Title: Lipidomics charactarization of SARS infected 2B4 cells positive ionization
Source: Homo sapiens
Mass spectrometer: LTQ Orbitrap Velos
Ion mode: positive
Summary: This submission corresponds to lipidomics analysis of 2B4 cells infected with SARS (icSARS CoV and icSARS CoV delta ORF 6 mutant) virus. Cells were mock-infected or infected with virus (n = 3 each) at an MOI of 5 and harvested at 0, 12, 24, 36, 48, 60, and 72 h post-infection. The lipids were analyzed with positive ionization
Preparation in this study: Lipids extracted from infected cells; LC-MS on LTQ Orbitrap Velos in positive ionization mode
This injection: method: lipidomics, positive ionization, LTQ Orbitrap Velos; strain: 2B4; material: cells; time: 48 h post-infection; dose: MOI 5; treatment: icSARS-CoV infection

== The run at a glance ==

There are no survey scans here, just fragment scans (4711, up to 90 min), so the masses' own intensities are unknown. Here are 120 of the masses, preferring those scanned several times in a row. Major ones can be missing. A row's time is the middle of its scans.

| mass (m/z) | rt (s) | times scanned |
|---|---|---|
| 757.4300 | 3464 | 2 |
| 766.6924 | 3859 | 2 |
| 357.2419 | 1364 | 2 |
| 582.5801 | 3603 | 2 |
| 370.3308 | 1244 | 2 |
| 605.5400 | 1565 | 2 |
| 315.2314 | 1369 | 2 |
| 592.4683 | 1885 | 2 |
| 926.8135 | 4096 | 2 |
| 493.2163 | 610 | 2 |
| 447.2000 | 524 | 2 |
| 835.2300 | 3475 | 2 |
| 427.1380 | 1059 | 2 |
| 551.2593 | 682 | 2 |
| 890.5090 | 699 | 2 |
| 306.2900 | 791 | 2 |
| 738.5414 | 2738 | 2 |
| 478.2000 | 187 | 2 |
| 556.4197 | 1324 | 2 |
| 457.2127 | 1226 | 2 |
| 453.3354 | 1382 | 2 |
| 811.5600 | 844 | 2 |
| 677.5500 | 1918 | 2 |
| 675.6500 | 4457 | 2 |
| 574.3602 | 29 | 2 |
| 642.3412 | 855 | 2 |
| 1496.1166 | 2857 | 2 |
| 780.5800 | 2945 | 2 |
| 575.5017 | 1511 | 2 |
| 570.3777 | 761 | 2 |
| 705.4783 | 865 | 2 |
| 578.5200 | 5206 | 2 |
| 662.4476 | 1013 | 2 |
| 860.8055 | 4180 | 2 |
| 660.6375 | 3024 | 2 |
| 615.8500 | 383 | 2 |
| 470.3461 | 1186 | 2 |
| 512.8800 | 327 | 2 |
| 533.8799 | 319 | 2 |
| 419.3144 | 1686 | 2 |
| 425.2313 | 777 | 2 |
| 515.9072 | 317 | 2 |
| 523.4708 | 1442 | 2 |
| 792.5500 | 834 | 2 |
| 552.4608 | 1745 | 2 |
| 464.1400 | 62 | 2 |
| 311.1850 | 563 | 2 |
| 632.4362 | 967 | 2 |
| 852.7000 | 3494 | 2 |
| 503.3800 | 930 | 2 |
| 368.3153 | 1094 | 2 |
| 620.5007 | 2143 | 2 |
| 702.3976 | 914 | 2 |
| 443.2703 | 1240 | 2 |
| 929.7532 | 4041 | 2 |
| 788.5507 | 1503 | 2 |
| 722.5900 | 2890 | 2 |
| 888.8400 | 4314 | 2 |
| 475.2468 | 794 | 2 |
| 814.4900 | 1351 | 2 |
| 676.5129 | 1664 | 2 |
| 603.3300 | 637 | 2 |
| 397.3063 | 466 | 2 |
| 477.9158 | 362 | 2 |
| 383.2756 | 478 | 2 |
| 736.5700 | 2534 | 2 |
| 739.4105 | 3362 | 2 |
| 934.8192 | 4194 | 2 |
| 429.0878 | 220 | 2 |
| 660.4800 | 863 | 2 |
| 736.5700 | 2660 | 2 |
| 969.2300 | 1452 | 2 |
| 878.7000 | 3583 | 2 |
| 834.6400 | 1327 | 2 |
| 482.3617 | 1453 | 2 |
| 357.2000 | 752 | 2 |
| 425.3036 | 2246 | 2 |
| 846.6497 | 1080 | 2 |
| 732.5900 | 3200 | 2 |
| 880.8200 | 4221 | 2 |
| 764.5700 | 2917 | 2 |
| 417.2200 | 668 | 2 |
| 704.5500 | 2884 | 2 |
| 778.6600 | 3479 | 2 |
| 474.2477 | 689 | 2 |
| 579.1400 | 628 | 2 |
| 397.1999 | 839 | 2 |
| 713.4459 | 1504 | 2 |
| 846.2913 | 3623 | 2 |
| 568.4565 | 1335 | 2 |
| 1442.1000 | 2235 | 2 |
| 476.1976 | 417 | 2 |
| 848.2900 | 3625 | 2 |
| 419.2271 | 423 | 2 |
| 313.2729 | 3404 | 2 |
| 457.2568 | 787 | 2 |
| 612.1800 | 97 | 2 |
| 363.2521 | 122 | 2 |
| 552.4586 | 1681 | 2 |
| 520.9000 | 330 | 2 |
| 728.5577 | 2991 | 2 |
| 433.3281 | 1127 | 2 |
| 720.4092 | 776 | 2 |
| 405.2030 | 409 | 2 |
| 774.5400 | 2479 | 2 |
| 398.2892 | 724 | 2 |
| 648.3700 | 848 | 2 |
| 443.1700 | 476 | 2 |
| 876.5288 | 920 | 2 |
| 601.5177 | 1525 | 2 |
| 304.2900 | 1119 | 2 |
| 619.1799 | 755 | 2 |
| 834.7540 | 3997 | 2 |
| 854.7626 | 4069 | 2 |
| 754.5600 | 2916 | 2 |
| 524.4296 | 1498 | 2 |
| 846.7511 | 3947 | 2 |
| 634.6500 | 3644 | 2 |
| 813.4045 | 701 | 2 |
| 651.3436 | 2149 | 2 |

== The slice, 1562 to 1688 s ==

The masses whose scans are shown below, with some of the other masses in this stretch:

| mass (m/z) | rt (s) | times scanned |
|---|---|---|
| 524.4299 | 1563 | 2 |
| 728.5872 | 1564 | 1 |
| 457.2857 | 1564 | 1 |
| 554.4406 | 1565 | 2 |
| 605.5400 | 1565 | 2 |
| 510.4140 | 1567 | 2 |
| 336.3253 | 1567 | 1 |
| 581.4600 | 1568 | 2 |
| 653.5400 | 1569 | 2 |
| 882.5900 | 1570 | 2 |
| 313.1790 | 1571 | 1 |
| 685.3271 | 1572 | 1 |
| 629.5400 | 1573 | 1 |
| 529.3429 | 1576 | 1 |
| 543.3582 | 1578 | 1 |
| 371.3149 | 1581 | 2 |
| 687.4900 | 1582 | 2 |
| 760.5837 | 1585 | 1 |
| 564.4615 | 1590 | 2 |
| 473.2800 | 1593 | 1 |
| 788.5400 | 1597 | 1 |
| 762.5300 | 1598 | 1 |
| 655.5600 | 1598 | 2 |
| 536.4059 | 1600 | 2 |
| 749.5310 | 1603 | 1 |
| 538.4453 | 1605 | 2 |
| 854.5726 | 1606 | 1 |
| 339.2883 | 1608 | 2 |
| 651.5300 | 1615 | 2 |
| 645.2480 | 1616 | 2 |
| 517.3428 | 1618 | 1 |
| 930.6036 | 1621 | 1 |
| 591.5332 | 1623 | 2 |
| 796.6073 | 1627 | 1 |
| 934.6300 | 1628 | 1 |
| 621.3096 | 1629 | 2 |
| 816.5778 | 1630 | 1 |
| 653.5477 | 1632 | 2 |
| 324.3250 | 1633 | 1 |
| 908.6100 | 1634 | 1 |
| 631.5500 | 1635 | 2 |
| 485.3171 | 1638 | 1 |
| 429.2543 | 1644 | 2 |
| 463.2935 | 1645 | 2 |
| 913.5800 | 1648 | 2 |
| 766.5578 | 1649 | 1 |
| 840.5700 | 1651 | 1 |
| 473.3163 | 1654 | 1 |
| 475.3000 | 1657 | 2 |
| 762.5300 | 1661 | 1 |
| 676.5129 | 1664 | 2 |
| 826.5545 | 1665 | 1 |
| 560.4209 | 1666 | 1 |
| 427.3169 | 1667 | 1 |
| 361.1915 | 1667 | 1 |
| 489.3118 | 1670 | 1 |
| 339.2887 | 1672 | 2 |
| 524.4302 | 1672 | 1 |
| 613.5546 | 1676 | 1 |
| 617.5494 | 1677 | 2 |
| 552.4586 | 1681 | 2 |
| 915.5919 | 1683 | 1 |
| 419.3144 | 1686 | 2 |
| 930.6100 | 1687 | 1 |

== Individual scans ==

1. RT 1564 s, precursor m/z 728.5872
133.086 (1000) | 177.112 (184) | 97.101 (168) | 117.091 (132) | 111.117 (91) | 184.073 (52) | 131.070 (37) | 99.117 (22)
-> Tentatively CCCCCCCCCCCCCCCCCCOCCOCCOCCOCCOCCOCCOCCOCCOCCOCCO or a related isomer (C38H78O11, [M+NH4]+). Confidence 0.62. Class: Organooxygen compounds.
Peak formulas, by exact mass:
- m/z 97.101 C7H13+
- m/z 111.117 C8H15+
- m/z 117.091 C6H13O2+

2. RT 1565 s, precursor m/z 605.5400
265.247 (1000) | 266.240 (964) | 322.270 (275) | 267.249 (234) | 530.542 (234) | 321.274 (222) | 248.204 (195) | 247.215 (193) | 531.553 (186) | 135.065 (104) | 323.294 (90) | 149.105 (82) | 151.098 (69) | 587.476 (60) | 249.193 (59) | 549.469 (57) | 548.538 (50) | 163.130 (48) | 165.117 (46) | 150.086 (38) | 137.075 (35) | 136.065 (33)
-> Ion formula probably C39H71O4+. The selected precursor is its M+2 isotope peak.

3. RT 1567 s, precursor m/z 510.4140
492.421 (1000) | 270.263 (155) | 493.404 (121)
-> Ion formula probably C30H56NO5+. This scan alone may not settle the call. Some main peaks are unassigned, so the spectrum may be mixed.

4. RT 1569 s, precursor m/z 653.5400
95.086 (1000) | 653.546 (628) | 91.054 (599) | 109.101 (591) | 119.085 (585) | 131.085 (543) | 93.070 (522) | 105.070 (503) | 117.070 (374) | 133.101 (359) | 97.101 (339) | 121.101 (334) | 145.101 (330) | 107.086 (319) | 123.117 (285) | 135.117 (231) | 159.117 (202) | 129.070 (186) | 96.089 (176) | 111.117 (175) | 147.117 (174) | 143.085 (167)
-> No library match. Formula candidates: C43H74O2P+, score 0.11. By mass alone: 159.117 C12H15+, 147.117 C11H15+, 145.101 C11H13+, 143.085 C11H11+, 135.117 C10H15+, 133.101 C10H13+, 131.085 C10H11+, 129.070 C10H9+, 123.117 C9H15+, 121.101 C9H13+, 119.085 C9H11+, 117.070 C9H9+, 111.117 C8H15+, 109.101 C8H13+, 107.086 C8H11+, 105.070 C8H9+, 97.101 C7H13+, 95.086 C7H11+, 93.070 C7H9+, 91.054 C7H7+. Often a marker: 91.054 (benzyl or tropylium); isomers are possible.

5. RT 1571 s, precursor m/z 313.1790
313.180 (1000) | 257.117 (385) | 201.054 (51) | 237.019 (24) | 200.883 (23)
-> Ion C20H25O3+, likely [M+H]+ of C20H24O3; structure open. Confidence 0.89.
Peak formulas, by exact mass:
- m/z 201.054 C12H9O3+
- m/z 257.117 C16H17O3+ (loss of C4H8)
- m/z 313.180 C20H25O3+ (precursor)

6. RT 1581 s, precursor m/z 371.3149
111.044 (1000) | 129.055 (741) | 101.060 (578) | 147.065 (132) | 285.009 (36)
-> Likely Di(2-ethylhexyl) adipate, CCCCC(CC)COC(=O)CCCCC(=O)OCC(CC)CCCC (C22H42O4, [M+H]+). Confidence 0.76. Class: Fatty Acyls.
Peak formulas, by exact mass:
- m/z 101.060 C5H9O2+
- m/z 111.044 C6H7O2+
- m/z 129.055 C6H9O3+
- m/z 147.065 C6H11O4+
Possible structures for C22H42O4 [M+H]+ (probability):
- Di(2-ethylhexyl) adipate, CCCCC(CC)COC(=O)CCCCC(=O)OCC(CC)CCCC (0.76)
- Dioctyl adipate, CCCCCCCCOC(=O)CCCCC(=O)OCCCCCCCC (0.07)
- none of these (0.17)

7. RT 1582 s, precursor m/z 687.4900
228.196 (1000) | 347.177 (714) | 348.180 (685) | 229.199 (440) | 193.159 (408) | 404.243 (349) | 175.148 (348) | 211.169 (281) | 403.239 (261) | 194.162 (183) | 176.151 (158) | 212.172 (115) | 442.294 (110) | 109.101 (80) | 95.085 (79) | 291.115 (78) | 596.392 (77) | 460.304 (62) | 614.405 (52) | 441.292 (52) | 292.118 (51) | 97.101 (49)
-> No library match. No confident formula. By mass alone: 109.101 C8H13+, 95.085 C7H11+.

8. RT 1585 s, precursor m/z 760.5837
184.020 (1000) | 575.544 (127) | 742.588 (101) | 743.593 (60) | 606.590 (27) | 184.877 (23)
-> The ion is C42H83NO8P+. This scan alone may not settle the call.

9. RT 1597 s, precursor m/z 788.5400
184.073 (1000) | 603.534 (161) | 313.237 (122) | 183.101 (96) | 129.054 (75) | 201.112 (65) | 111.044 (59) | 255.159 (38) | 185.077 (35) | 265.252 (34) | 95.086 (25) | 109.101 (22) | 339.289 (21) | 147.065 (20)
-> A weak lead: PS 36:2, C42H78NO10P, [M+H]+. Confidence 0.54.
Peak formulas, by exact mass:
- m/z 111.044 C6H7O2+
- m/z 129.054 C6H9O3+
- m/z 183.101 C10H15O3+
- m/z 184.073 C5H15NO4P+
- m/z 201.112 C10H17O4+
- m/z 313.237 C18H33O4+
- m/z 603.534 C39H71O4+

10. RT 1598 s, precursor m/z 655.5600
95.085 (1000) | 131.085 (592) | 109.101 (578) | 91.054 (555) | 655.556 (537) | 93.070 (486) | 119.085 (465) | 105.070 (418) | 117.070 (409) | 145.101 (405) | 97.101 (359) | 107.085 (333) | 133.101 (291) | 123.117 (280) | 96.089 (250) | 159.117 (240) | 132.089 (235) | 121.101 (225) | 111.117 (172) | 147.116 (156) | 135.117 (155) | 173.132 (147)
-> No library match. Formula candidates: C38H75N2O6+, score 0.44. By mass alone: 173.132 C13H17+, 159.117 C12H15+, 147.116 C11H15+, 145.101 C11H13+, 135.117 C10H15+, 133.101 C10H13+, 131.085 C10H11+, 123.117 C9H15+, 121.101 C9H13+, 119.085 C9H11+, 117.070 C9H9+, 111.117 C8H15+, 109.101 C8H13+, 107.085 C8H11+, 105.070 C8H9+, 97.101 C7H13+, 95.085 C7H11+, 93.070 C7H9+, 91.054 C7H7+. Often a marker: 91.054 (benzyl or tropylium); isomers are possible.

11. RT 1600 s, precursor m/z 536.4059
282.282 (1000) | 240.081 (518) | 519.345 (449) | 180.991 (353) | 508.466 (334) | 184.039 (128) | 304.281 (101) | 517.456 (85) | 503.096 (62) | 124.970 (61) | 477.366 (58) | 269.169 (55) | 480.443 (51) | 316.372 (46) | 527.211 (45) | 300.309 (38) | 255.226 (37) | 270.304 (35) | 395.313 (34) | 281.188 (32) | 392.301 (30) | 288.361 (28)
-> The ion is C28H59NO6P+. This scan alone may not settle the call.

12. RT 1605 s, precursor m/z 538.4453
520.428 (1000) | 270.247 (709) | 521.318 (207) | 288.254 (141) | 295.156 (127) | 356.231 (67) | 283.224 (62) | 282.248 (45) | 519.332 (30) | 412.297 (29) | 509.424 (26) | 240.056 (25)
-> Ion formula probably C32H60NO5+. This scan alone may not settle the call.

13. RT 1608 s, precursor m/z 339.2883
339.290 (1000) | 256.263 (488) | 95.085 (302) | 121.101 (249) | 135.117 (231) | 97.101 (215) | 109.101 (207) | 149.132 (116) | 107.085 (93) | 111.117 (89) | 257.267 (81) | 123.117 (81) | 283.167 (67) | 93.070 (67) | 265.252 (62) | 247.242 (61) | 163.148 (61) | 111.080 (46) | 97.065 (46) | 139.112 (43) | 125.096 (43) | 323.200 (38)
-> The ion is C21H39O3+. Possibly formed in the source. Confidence 1.00.
Peak formulas, by exact mass:
- m/z 93.070 C7H9+
- m/z 95.085 C7H11+
- m/z 97.065 C6H9O+
- m/z 97.101 C7H13+
- m/z 107.085 C8H11+
- m/z 109.101 C8H13+
- m/z 111.080 C7H11O+
- m/z 111.117 C8H15+
- m/z 121.101 C9H13+
- m/z 123.117 C9H15+
- m/z 125.096 C8H13O+
- m/z 135.117 C10H15+
- m/z 139.112 C9H15O+
- m/z 149.132 C11H17+
- m/z 163.148 C12H19+
- m/z 247.242 C18H31+ (loss of C3H8O3)
- m/z 265.252 C18H33O+ (loss of C3H6O2)
- m/z 339.290 C21H39O3+ (precursor)

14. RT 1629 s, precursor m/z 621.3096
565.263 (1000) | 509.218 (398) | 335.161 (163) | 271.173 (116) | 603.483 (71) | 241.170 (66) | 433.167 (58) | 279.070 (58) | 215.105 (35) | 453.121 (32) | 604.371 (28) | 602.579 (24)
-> The ion is C33H51O7P2+. This scan alone may not settle the call.

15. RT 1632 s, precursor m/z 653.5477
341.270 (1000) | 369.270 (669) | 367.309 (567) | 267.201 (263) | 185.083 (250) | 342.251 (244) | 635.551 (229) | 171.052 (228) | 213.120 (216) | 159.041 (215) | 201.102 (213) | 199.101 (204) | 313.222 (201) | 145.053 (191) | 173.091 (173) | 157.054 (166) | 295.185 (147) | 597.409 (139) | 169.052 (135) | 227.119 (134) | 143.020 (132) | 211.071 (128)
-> The ion is C43H73O4+. This scan alone may not settle the call. Some main peaks are unassigned, so the spectrum may be mixed.

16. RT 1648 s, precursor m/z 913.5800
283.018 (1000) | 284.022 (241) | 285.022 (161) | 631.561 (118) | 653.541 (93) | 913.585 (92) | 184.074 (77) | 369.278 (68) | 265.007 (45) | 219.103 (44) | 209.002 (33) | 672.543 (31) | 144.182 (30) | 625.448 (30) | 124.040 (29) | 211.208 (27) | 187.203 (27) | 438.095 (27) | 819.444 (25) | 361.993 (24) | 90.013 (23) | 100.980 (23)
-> Ion C47H87NaO13P+, likely [M+Na]+ of C47H87O13P; structure open. Confidence 0.80.
Peak formulas, by exact mass:
- m/z 265.007 C6H11NaO8P+
- m/z 283.018 C6H13NaO9P+
- m/z 631.561 C39H76NaO4+
- m/z 913.585 C47H87NaO13P+ (precursor)

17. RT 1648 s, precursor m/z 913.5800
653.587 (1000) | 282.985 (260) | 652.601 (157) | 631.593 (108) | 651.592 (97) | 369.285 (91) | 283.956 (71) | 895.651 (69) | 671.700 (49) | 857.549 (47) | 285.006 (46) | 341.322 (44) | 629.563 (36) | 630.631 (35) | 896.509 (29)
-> Ion C47H87NaO13P+, likely [M+Na]+ of C47H87O13P; structure open. This scan alone may not settle the call. Confidence 0.76.
Peak formulas, by exact mass:
- m/z 651.592 C41H79O5+
- m/z 653.587 C44H77O3+

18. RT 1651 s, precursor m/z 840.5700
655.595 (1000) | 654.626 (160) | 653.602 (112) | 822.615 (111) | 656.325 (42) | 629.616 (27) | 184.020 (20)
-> Ion C46H83NO10P+, likely [M+H]+ of C46H82NO10P; structure open. Confidence 0.86. Class: Glycerophospholipids. This scan alone may not settle the call.

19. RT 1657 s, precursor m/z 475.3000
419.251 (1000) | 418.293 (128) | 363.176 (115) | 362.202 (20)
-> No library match. Formula candidates: C23H43N2O8+, score 0.11.

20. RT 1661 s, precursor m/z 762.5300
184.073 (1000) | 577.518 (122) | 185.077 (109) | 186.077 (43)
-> Ion C40H77NO10P+, likely [M+H]+ of C40H76NO10P; structure open. Confidence 0.97.
Peak formulas, by exact mass:
- m/z 184.073 C5H15NO4P+
- m/z 577.518 C37H69O4+

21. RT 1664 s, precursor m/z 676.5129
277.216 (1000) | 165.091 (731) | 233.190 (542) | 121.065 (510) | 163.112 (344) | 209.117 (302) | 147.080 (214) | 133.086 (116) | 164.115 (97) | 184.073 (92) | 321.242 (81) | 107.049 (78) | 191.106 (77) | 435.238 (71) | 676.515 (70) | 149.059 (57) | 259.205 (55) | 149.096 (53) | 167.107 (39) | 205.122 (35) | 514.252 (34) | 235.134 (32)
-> Ion C40H70NO7+, likely [M+NH4]+ of C40H66O7; structure open. Confidence 0.84.
Peak formulas, by exact mass:
- m/z 107.049 C7H7O+
- m/z 121.065 C8H9O+
- m/z 147.080 C10H11O+
- m/z 149.059 C9H9O2+
- m/z 149.096 C10H13O+
- m/z 163.112 C11H15O+
- m/z 165.091 C10H13O2+
- m/z 191.106 C12H15O2+
- m/z 209.117 C12H17O3+
- m/z 233.190 C16H25O+
- m/z 259.205 C18H27O+
- m/z 277.216 C18H29O2+
- m/z 321.242 C20H33O3+
- m/z 435.238 C24H35O7+
- m/z 676.515 C40H70NO7+ (precursor)
Possible structures for C40H66O7 [M+NH4]+ (probability):
- CCCCCCCCc1ccc(OCCOCCOCCOCCOCCOCCOc2ccc(CCCCCCCC)cc2)cc1 (0.08)
- CC(C)(C)CC(C)(C)c1ccc(OCCOCCOCCOCCOCCOCCOc2ccc(C(C)(C)CC(C)(C)C)cc2)cc1 (in silico) (0.06)
- none of these (0.86)

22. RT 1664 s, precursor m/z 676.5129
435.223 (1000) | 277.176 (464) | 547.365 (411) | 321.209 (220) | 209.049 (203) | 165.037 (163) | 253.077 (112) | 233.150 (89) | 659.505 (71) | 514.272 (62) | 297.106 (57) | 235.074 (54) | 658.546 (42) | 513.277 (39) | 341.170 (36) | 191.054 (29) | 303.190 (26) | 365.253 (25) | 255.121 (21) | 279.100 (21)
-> Ion formula probably C40H70NO7+. This scan alone may not settle the call.

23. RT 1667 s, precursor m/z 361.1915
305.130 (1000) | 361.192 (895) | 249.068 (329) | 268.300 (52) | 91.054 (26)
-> Ion formula probably C21H30O3P+. Confidence 0.63. Class: Benzene and substituted derivatives.
Peak formulas, by exact mass:
- m/z 249.068 C13H14O3P+
- m/z 305.130 C17H22O3P+ (loss of C4H8)
- m/z 361.192 C21H30O3P+ (precursor)
Possible structures for C21H29O3P [M+H]+ (probability):
- CC(C)(C)c1ccc(OP(C)(=O)Oc2ccc(C(C)(C)C)cc2)cc1 (0.19)
- CC(C)(C)c1ccccc1OP(C)(=O)Oc1ccccc1C(C)(C)C (in silico) (0.03)
- none of these (0.78)

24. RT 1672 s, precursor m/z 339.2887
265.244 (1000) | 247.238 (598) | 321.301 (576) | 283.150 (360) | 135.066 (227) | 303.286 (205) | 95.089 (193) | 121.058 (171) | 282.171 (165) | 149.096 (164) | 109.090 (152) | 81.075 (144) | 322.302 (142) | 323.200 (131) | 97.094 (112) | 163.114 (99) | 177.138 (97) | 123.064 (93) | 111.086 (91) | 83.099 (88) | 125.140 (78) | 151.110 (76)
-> The ion is C21H39O3+. This scan alone may not settle the call. Some main peaks are unassigned, so the spectrum may be mixed.

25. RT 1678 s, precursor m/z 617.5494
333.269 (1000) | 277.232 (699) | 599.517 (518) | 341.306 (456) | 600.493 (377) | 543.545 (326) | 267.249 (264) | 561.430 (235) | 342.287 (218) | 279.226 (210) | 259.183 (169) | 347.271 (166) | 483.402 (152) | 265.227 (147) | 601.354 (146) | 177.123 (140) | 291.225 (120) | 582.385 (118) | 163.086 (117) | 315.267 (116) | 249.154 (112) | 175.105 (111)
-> Ion formula probably C40H73O4+. Some main peaks are unassigned, so the spectrum may be mixed.

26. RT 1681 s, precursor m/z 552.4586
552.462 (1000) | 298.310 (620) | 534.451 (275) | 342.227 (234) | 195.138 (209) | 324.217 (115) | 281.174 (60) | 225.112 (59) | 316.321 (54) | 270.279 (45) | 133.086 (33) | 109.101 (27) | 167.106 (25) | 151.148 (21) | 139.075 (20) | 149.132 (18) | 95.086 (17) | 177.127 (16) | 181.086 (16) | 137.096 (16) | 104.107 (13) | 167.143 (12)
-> Ion formula probably C33H62NO5+. This scan alone may not settle the call. Confidence 0.57.
Peak formulas, by exact mass:
- m/z 109.101 C8H13+
- m/z 167.106 C10H15O2+
- m/z 195.138 C12H19O2+
- m/z 225.112 C12H17O4+
- m/z 270.279 C17H36NO+
- m/z 281.174 C16H25O4+
- m/z 298.310 C19H40NO+
- m/z 316.321 C19H42NO2+
- m/z 324.217 C18H30NO4+
- m/z 342.227 C18H32NO5+
- m/z 534.451 C33H60NO4+ (loss of H2O)
- m/z 552.462 C33H62NO5+ (precursor)

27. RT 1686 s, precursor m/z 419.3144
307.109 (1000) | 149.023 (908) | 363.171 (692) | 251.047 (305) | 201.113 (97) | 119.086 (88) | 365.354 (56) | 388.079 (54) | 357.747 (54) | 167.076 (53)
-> Ion C26H43O4+, likely [M+H]+ of C26H42O4; structure open. Some main peaks are unassigned, so the spectrum may be mixed.

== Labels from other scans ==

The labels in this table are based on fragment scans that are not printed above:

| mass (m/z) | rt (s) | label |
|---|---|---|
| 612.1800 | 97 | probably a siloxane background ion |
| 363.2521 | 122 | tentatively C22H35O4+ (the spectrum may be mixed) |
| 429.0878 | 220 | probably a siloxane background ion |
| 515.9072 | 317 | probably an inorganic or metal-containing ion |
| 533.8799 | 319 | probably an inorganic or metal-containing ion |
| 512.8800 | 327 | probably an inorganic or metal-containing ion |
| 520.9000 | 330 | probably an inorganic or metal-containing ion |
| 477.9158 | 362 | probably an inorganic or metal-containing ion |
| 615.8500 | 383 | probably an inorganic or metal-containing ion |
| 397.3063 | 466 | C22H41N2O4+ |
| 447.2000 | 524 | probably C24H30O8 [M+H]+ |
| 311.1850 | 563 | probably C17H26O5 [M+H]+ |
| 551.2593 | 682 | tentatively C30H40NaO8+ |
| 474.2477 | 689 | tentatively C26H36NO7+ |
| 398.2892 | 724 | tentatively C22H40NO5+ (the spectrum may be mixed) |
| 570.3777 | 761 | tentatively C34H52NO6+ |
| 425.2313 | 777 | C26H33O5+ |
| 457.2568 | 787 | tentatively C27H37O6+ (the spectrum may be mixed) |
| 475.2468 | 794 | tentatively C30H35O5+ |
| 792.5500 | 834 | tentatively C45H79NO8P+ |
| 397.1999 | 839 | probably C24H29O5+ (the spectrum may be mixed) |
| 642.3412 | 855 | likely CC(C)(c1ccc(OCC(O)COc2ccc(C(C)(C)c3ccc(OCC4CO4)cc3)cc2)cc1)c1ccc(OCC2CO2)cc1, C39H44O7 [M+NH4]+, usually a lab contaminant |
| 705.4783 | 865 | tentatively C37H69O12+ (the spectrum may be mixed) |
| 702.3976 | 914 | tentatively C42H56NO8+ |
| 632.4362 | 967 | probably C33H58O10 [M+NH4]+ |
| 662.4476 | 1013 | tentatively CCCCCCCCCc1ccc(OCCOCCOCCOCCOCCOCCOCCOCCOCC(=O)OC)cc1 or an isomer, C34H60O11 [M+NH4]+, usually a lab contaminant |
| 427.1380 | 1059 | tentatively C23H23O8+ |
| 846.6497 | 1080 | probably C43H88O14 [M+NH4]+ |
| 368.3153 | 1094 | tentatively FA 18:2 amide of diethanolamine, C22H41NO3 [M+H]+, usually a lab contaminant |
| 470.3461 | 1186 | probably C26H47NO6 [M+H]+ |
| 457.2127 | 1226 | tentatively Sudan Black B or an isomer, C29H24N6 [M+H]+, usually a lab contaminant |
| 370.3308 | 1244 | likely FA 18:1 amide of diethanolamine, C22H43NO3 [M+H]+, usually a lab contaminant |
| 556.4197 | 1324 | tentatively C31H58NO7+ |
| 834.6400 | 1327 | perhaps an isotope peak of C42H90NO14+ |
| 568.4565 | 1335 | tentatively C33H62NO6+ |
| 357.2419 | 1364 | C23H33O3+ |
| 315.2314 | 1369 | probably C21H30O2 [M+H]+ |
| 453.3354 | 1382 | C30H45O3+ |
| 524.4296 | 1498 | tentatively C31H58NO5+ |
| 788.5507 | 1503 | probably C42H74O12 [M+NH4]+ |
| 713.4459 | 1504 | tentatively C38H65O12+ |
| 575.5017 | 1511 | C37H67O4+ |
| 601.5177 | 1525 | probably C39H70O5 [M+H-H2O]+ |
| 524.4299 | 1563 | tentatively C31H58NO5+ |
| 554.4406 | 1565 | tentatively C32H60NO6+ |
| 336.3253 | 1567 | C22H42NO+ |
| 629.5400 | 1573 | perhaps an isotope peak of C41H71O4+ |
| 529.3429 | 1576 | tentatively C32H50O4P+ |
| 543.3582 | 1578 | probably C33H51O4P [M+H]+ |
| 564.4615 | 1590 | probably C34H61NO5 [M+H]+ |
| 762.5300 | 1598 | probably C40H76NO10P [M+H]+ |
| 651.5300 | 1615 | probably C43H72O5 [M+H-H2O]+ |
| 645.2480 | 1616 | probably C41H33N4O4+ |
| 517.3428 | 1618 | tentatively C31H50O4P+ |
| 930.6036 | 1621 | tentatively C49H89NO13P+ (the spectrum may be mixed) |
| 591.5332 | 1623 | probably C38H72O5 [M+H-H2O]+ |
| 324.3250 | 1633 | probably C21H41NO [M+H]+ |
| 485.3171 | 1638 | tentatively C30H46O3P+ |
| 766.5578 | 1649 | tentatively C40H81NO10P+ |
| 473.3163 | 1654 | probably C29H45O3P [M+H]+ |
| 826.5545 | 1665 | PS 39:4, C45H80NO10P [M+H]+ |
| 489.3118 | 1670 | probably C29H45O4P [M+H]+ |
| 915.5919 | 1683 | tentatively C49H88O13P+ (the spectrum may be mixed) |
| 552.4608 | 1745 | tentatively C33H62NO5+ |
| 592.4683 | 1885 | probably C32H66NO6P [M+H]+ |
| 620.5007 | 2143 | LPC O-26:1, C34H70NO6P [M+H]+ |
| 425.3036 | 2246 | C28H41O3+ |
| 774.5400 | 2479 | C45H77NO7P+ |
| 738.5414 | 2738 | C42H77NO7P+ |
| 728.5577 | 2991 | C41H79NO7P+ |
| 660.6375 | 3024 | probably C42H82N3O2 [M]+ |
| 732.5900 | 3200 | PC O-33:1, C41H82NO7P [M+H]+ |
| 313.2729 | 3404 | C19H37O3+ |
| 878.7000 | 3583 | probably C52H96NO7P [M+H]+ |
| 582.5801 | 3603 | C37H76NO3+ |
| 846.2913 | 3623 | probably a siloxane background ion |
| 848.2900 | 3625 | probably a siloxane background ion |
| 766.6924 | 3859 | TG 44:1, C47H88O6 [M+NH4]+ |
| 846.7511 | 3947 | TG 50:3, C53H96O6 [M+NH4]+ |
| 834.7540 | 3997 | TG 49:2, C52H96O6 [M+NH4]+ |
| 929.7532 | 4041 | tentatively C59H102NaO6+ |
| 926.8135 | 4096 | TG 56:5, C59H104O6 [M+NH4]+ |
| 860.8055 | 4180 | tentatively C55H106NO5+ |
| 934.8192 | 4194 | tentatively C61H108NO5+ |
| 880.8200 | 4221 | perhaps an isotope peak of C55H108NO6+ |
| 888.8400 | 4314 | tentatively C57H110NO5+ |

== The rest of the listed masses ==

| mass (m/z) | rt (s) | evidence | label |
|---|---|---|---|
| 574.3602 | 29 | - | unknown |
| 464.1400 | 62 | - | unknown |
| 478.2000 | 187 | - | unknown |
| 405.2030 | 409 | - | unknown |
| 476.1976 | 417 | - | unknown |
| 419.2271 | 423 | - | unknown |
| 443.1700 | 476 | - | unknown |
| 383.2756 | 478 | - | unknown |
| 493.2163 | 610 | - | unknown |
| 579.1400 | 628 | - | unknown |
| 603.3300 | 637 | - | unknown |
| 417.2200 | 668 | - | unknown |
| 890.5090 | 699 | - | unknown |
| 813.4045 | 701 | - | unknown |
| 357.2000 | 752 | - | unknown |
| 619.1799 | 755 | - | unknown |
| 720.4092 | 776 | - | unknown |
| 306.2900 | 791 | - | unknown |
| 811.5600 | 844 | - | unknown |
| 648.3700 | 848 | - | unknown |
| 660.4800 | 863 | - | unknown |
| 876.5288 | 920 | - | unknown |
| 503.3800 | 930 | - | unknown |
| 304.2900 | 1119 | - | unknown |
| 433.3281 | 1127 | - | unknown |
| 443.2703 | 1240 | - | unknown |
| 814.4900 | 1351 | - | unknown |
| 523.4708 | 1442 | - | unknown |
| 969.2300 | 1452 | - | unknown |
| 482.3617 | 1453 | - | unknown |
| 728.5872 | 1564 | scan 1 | tentatively CCCCCCCCCCCCCCCCCCOCCOCCOCCOCCOCCOCCOCCOCCOCCOCCO or an isomer, C38H78O11 [M+NH4]+, usually a lab contaminant |
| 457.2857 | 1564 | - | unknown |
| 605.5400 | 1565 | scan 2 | perhaps an isotope peak of C39H71O4+ |
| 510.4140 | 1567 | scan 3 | tentatively C30H56NO5+ (the spectrum may be mixed) |
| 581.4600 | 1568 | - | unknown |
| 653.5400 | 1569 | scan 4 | unknown |
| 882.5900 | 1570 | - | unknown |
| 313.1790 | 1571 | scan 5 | probably C20H24O3 [M+H]+ |
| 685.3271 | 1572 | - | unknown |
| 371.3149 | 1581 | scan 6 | likely Di(2-ethylhexyl) adipate, C22H42O4 [M+H]+, usually a lab contaminant |
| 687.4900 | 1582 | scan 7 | unknown |
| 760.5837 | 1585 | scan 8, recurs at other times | probably C42H83NO8P+ (perhaps background, or a peak's tail) |
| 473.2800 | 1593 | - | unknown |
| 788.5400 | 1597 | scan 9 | tentatively PS 36:2, C42H78NO10P [M+H]+ |
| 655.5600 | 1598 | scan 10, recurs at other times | unknown (perhaps background, or a peak's tail) |
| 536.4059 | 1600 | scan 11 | probably C28H59NO6P+ |
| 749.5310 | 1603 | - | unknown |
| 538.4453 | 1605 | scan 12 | tentatively C32H60NO5+ |
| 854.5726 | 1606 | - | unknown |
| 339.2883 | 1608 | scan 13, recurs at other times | C21H39O3+ (perhaps background, or a peak's tail) |
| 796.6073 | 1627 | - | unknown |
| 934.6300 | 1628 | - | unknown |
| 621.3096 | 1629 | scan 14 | probably C33H51O7P2+ |
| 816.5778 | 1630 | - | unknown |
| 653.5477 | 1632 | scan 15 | probably C43H73O4+ (the spectrum may be mixed) |
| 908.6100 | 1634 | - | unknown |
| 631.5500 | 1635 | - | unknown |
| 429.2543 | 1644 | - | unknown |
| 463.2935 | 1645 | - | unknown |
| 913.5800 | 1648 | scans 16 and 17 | probably C47H87O13P [M+Na]+ |
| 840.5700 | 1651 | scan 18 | probably C46H82NO10P [M+H]+ |
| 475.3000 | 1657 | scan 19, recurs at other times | unknown (perhaps background, or a peak's tail) |
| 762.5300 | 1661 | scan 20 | probably C40H76NO10P [M+H]+ |
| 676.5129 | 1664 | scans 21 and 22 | probably C40H66O7 [M+NH4]+ |
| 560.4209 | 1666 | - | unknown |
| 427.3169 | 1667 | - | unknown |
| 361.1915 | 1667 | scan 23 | tentatively C21H30O3P+ |
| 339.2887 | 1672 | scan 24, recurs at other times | probably C21H39O3+ (the spectrum may be mixed) (perhaps background, or a peak's tail) |
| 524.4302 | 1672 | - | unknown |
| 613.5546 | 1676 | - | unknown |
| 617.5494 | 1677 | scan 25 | tentatively C40H73O4+ (the spectrum may be mixed) |
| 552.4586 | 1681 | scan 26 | tentatively C33H62NO5+ |
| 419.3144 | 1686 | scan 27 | probably C26H42O4 [M+H]+ (the spectrum may be mixed) |
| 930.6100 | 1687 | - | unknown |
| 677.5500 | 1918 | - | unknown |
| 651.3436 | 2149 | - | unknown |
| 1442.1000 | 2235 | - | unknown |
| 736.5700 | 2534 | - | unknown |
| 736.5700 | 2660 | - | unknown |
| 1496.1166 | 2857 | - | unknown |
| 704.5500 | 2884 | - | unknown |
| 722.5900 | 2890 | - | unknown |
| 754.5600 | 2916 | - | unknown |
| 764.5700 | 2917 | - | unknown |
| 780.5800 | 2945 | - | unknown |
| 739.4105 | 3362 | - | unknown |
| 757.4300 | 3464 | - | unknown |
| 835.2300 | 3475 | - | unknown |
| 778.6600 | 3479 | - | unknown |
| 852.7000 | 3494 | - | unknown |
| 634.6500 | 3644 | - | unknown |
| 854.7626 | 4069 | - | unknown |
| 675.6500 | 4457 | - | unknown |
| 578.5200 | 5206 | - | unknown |